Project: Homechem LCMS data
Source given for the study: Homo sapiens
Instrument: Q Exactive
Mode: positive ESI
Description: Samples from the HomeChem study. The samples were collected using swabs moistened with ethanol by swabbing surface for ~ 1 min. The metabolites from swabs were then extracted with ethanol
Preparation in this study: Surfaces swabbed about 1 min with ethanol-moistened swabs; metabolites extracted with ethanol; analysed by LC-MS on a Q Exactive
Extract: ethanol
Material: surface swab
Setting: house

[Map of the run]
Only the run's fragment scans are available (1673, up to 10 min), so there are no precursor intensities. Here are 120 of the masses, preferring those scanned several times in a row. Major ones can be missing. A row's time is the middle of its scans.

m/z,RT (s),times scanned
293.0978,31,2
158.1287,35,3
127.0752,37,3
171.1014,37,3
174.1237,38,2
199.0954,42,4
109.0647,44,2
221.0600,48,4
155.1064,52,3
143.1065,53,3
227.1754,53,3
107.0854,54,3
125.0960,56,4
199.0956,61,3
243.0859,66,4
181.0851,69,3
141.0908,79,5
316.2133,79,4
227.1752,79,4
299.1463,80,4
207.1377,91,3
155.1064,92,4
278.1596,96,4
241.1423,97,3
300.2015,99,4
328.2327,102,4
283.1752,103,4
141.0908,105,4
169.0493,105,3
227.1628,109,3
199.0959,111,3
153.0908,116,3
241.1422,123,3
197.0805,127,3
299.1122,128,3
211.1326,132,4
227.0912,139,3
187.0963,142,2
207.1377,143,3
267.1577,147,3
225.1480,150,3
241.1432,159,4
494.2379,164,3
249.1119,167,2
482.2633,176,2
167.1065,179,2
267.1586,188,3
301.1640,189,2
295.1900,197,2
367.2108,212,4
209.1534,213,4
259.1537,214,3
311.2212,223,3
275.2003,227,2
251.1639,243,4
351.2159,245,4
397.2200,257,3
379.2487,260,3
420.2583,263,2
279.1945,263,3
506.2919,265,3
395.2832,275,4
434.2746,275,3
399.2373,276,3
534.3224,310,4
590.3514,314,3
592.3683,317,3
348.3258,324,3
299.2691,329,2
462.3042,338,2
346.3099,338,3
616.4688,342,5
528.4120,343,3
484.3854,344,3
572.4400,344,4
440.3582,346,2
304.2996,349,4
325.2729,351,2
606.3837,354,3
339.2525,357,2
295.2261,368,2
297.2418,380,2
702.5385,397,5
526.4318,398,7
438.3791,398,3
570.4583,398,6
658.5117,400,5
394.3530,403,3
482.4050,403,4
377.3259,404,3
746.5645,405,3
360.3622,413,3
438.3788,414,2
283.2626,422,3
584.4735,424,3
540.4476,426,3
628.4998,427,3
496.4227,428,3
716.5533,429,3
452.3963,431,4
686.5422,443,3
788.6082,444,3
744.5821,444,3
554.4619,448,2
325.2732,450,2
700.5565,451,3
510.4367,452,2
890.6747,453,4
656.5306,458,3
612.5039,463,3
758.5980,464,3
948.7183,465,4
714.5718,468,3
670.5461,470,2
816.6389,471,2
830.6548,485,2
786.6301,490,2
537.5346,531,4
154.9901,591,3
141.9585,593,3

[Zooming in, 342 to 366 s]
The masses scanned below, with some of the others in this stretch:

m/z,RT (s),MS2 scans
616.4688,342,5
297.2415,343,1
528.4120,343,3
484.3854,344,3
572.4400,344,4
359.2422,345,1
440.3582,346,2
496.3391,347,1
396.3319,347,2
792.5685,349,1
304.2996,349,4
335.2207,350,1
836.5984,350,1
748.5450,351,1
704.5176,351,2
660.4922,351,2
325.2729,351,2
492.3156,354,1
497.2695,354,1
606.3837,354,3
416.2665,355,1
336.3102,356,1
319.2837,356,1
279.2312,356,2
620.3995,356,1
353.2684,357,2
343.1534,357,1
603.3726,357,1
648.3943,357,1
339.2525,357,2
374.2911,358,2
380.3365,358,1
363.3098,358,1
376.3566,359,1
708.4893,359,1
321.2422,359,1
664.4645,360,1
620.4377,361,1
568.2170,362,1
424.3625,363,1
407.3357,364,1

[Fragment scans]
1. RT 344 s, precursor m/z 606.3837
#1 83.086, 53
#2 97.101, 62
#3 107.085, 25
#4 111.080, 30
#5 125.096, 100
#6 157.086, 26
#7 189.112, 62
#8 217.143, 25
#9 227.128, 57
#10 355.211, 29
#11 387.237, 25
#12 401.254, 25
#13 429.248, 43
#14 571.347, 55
Likely formula C30H52O11 ([M+NH4]+, ion C30H56NO11+). Estimated probability 0.99.
Fragment ions: 571.347: C30H51O10+; 429.248: C22H37O8+; 401.254: C21H37O7+; 387.237: C20H35O7+; 355.211: C19H31O6+; 227.128: C12H19O4+; 217.143: C11H21O4+; 189.112: C9H17O4+; 157.086: C8H13O3+; 111.080: C7H11O+; 107.085: C8H11+; 97.101: C7H13+; 83.086: C6H11+

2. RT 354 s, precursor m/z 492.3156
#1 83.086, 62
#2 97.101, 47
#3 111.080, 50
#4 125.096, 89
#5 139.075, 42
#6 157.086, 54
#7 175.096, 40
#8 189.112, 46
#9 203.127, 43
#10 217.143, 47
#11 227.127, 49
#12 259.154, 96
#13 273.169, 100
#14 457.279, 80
Likely formula C24H42O9 ([M+NH4]+, ion C24H46NO9+). Estimated probability 0.93.
Fragment ions: 457.279: C24H41O8+; 273.169: C14H25O5+; 259.154: C13H23O5+; 227.127: C12H19O4+; 217.143: C11H21O4+; 203.127: C10H19O4+; 189.112: C9H17O4+; 175.096: C8H15O4+; 157.086: C8H13O3+; 139.075: C8H11O2+; 111.080: C7H11O+; 97.101: C7H13+; 83.086: C6H11+

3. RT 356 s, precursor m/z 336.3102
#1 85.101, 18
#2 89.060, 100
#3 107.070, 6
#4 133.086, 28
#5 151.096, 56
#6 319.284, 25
Likely Triethylene Glycol Monododecyl Ether, CCCCCCCCCCCCOCCOCCOCCO or a close isomer (C18H38O4, [M+NH4]+). Estimated probability 0.72. Likely class: Organooxygen compounds.
Fragment ions: 319.284: C18H39O4+; 151.096: C6H15O4+; 107.070: C4H11O3+; 85.101: C6H13+

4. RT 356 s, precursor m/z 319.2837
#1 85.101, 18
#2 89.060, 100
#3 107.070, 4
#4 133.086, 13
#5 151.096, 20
Elutes with scan 3, and together they fit one molecule, C18H38O4, as [M+NH4]+ there and [M+H]+ here. Formula C18H38O4, ion [M+H]+. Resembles Triethylene Glycol Monododecyl Ether (OCCOCCOCCOCCCCCCCCCCCC) but not peak for peak; possibly an isomer. Chain isomers are possible.
Fragment ions: 151.096: C6H15O4+; 107.070: C4H11O3+; 85.101: C6H13+

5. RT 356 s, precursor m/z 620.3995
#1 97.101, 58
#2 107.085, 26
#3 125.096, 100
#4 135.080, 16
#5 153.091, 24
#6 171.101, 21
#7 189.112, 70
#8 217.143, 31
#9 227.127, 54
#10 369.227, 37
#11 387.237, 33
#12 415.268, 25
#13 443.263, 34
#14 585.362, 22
Likely formula C31H54O11 ([M+NH4]+, ion C31H58NO11+). Estimated probability 1.00.
Fragment ions: 585.362: C31H53O10+; 443.263: C23H39O8+; 415.268: C22H39O7+; 387.237: C20H35O7+; 369.227: C20H33O6+; 227.127: C12H19O4+; 217.143: C11H21O4+; 189.112: C9H17O4+; 171.101: C9H15O3+; 153.091: C9H13O2+; 135.080: C9H11O+; 107.085: C8H11+; 97.101: C7H13+

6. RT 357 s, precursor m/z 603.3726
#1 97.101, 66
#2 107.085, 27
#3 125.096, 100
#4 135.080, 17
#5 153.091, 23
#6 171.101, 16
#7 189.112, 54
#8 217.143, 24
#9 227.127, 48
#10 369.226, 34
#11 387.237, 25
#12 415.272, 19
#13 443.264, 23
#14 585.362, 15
Elutes with scan 5, and together they fit one molecule, C31H54O11, as [M+NH4]+ there and [M+H]+ here. That would make the ion C31H55O11+.
Fragment ions: 585.362: C31H53O10+; 443.264: C23H39O8+; 387.237: C20H35O7+; 369.226: C20H33O6+; 227.127: C12H19O4+; 217.143: C11H21O4+; 189.112: C9H17O4+; 171.101: C9H15O3+; 153.091: C9H13O2+; 135.080: C9H11O+; 107.085: C8H11+; 97.101: C7H13+

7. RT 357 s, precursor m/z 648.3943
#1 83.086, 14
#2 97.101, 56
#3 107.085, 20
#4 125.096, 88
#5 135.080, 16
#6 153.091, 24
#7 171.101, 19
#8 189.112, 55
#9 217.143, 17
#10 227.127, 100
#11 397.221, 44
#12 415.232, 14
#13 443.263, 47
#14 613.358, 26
Likely formula C32H54O12 ([M+NH4]+, ion C32H58NO12+). Estimated probability 0.92.
Fragment ions: 613.358: C32H53O11+; 443.263: C23H39O8+; 415.232: C21H35O8+; 397.221: C21H33O7+; 227.127: C12H19O4+; 217.143: C11H21O4+; 189.112: C9H17O4+; 171.101: C9H15O3+; 153.091: C9H13O2+; 135.080: C9H11O+; 107.085: C8H11+; 97.101: C7H13+; 83.086: C6H11+

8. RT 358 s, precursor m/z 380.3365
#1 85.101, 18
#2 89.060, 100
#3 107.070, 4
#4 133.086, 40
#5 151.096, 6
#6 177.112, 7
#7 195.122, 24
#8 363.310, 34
Likely 3,6,9,12-Tetraoxatetracosan-1-ol, CCCCCCCCCCCCOCCOCCOCCOCCO or a close isomer (C20H42O5, [M+NH4]+). Estimated probability 0.83. Likely class: Organooxygen compounds.
Fragment ions: 363.310: C20H43O5+; 195.122: C8H19O5+; 151.096: C6H15O4+; 107.070: C4H11O3+; 85.101: C6H13+

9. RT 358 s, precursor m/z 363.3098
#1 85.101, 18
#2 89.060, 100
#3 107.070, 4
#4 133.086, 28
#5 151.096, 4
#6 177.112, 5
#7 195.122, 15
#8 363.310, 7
Appears at about the same time as scan 8, and together they fit one molecule, C20H42O5, as [M+NH4]+ there and [M+H]+ here. The ion is then C20H43O5+.
Fragment ions: 363.310: precursor; 195.122: C8H19O5+; 151.096: C6H15O4+; 85.101: C6H13+

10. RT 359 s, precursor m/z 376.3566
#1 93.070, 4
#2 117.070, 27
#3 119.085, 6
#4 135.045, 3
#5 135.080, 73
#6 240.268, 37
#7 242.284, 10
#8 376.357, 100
Ion formula C25H46NO+; adduct and structure open. Estimated probability 1.00. Likely class: Benzene and substituted derivatives.
Fragment ions: 376.357: precursor; 242.284: C16H36N+; 240.268: C16H34N+; 135.080: C9H11O+; 119.085: C9H11+; 117.070: C9H9+; 93.070: C7H9+
Candidates for C25H46NO [M]+, with the chance of each: [2-(1-hydroxyethyl)phenyl]methyl-dimethyl-tetradecylazanium, CCCCCCCCCCCCCC[N+](C)(C)Cc1ccccc1C(C)O (0.13); something else (0.87)

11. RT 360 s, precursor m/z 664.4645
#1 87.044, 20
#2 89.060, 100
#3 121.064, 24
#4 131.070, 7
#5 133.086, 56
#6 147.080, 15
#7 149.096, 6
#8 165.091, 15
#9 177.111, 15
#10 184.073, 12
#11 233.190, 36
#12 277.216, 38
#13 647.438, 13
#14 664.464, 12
Likely formula C34H62O11 ([M+NH4]+, ion C34H66NO11+). Estimated probability 0.80.
Fragment ions: 664.464: precursor; 647.438: C34H63O11+; 277.216: C18H29O2+; 233.190: C16H25O+; 177.111: C8H17O4+; 165.091: C10H13O2+; 149.096: C10H13O+; 147.080: C10H11O+; 133.086: C6H13O3+; 131.070: C6H11O3+; 121.064: C8H9O+; 89.060: C4H9O2+; 87.044: C4H7O2+
Candidates for C34H62O11 [M+NH4]+, with the chance of each: Oxtoxynol-10, CC(C)(C)CC(C)(C)c1ccc(OCCOCCOCCOCCOCCOCCOCCOCCOCCOCCO)cc1 (0.28); CCCCCCCCc1ccc(OCCOCCOCCOCCOCCOCCOCCOCCOCCOCCO)cc1 (0.10); something else (0.62)

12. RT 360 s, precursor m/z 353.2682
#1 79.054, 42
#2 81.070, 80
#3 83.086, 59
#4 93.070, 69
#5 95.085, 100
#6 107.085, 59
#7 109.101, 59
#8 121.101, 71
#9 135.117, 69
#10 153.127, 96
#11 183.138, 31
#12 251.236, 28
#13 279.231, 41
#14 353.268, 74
Ion formula C21H37O4+; adduct and structure open. Estimated probability 1.00.
Fragment ions: 353.268: precursor; 279.231: C18H31O2+; 251.236: C17H31O+; 183.138: C11H19O2+; 153.127: C10H17O+; 135.117: C10H15+; 121.101: C9H13+; 109.101: C8H13+; 107.085: C8H11+; 95.085: C7H11+; 93.070: C7H9+; 83.086: C6H11+; 81.070: C6H9+; 79.054: C6H7+

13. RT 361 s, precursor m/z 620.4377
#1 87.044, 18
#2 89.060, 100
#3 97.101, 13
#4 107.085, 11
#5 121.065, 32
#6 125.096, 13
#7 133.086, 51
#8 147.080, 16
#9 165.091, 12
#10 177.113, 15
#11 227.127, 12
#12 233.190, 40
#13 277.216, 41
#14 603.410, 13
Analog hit: Nonoxynol-9 | CCCCCCCCCc1ccc(OCCOCCOCCOCCOCCOCCOCCOCCOCCO)cc1 | [M+NH4]+ | delta -14.0157 | -CH2. 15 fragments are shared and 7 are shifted. Formula C32H58O10, [M+NH4]+. The formula is firmer than the structure.
Fragment ions: 603.410: C32H59O10+; 277.216: C18H29O2+; 233.190: C16H25O+; 177.113: C8H17O4+; 165.091: C10H13O2+; 147.080: C10H11O+; 133.086: C6H13O3+; 121.065: C8H9O+; 89.060: C4H9O2+; 87.044: C4H7O2+

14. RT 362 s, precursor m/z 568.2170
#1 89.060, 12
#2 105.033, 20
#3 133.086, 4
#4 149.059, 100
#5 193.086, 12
Likely formula C30H30O10 ([M+NH4]+, ion C30H34NO10+). Estimated probability 0.97.
Fragment ions: 193.086: C11H13O3+; 149.059: C9H9O2+; 133.086: C6H13O3+; 105.033: C7H5O+; 89.060: C4H9O2+
Candidates for C30H30O10 [M+NH4]+, with the chance of each: O=C(OCCOCCOC(=O)c1ccccc1C(=O)OCCOCCOC(=O)c1ccccc1)c1ccccc1 (in silico) (0.19); something else (0.81)

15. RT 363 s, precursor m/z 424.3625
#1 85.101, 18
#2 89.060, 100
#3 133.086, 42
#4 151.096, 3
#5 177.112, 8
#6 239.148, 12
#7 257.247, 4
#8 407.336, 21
Likely Laureth-5, CCCCCCCCCCCCOCCOCCOCCOCCOCCO or a close isomer (C22H46O6, [M+NH4]+). Estimated probability 0.82. Likely class: Organooxygen compounds.
Fragment ions: 407.336: C22H47O6+; 239.148: C10H23O6+; 85.101: C6H13+

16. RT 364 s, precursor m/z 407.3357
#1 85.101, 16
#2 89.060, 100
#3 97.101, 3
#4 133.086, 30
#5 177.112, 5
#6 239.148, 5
Appears at about the same time as scan 15, and together they fit one molecule, C22H46O6, as [M+NH4]+ there and [M+H]+ here. Level 3: C22H46O6 | [M+H]+ | Laureth-5 or isomer | CCCCCCCCCCCCOCCOCCOCCOCCOCCO The spectrum does not place double bonds or branches. (Organooxygen compounds).
Fragment ions: 239.148: C10H23O6+; 97.101: C7H13+; 85.101: C6H13+

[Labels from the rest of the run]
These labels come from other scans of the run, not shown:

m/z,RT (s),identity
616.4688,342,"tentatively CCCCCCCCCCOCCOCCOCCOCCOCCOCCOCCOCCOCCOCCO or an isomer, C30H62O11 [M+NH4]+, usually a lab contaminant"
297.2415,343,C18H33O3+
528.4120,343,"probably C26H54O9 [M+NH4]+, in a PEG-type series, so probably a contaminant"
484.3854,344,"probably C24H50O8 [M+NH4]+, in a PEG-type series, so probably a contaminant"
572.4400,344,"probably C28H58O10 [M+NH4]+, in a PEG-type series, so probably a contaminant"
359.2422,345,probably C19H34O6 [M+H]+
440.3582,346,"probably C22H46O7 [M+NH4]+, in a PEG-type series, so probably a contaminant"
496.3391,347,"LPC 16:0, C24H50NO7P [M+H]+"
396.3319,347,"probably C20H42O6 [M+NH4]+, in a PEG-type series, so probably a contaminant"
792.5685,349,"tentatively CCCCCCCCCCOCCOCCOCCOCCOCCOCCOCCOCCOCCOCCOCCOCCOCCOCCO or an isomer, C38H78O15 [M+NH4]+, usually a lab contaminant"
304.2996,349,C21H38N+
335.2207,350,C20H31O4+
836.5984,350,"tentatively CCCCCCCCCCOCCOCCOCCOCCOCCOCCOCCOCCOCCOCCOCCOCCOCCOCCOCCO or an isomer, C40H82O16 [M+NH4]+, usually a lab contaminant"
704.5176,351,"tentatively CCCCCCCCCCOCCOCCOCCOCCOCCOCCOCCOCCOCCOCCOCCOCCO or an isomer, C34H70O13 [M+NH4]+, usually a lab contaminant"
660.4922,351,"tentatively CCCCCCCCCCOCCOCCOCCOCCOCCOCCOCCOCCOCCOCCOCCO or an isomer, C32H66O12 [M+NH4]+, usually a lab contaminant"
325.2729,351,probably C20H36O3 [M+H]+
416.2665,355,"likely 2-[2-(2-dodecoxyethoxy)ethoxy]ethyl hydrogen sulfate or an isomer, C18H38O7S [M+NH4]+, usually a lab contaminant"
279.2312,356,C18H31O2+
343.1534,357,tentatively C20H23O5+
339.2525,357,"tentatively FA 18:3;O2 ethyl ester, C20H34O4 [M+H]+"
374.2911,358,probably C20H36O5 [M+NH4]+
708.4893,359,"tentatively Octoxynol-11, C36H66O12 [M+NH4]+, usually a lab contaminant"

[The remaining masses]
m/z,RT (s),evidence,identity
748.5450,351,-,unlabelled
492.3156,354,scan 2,probably C24H42O9 [M+NH4]+
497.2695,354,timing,probably [M+Na]+ of the molecule that gives 492.3156 (C24H42O9)
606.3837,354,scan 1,probably C30H52O11 [M+NH4]+
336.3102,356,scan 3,"likely Triethylene Glycol Monododecyl Ether or an isomer, C18H38O4 [M+NH4]+, usually a lab contaminant"
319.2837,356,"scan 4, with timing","probably [M+H]+ of the molecule that gives 336.3102 (likely Triethylene Glycol Monododecyl Ether or an isomer), usually a lab contaminant"
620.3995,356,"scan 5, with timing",probably [M+NH4]+ of the molecule that gives 603.3726 (C31H54O11)
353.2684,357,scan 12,C21H37O4+
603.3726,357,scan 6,probably C31H54O11 [M+H]+
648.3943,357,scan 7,probably C32H54O12 [M+NH4]+
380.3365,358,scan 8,"likely 3,6,9,12-Tetraoxatetracosan-1-ol or an isomer, C20H42O5 [M+NH4]+, usually a lab contaminant"
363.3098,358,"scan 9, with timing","probably [M+H]+ of the molecule that gives 380.3365 (likely 3,6,9,12-Tetraoxatetracosan-1-ol or an isomer), usually a lab contaminant"
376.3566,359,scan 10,C25H46NO+
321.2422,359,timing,probably [M+H-H2O]+ of the molecule that gives 339.2525 (tentatively FA 18:3;O2 ethyl ester)
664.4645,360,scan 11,"probably C34H62O11 [M+NH4]+, in a PEG-type series, so probably a contaminant"
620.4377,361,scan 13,"probably C32H58O10 [M+NH4]+, in a PEG-type series, so probably a contaminant"
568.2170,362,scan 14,probably C30H30O10 [M+NH4]+
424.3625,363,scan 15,"likely Laureth-5 or an isomer, C22H46O6 [M+NH4]+, usually a lab contaminant"
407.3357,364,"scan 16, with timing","probably [M+H]+ of the molecule that gives 424.3625 (likely Laureth-5 or an isomer), usually a lab contaminant"

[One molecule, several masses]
- At 354 s, 2 masses probably come from one molecule, C24H42O9: 492.3156 [M+NH4]+ and 497.2695 [M+Na]+.
- At 356 s, 2 masses probably come from one molecule, likely Triethylene Glycol Monododecyl Ether or an isomer (C18H38O4), usually a lab contaminant: 336.3102 [M+NH4]+ and 319.2837 [M+H]+.
- At 357 s, 2 masses probably come from one molecule, C31H54O11: 603.3726 [M+H]+ and 620.3995 [M+NH4]+.
- At 357 s, 2 masses probably come from one molecule, tentatively FA 18:3;O2 ethyl ester (C20H34O4): 339.2525 [M+H]+ and 321.2422 [M+H-H2O]+.
- At 358 s, 2 masses probably come from one molecule, likely 3,6,9,12-Tetraoxatetracosan-1-ol or an isomer (C20H42O5), usually a lab contaminant: 380.3365 [M+NH4]+ and 363.3098 [M+H]+.
- At 363 s, 2 masses probably come from one molecule, likely Laureth-5 or an isomer (C22H46O6), usually a lab contaminant: 424.3625 [M+NH4]+ and 407.3357 [M+H]+.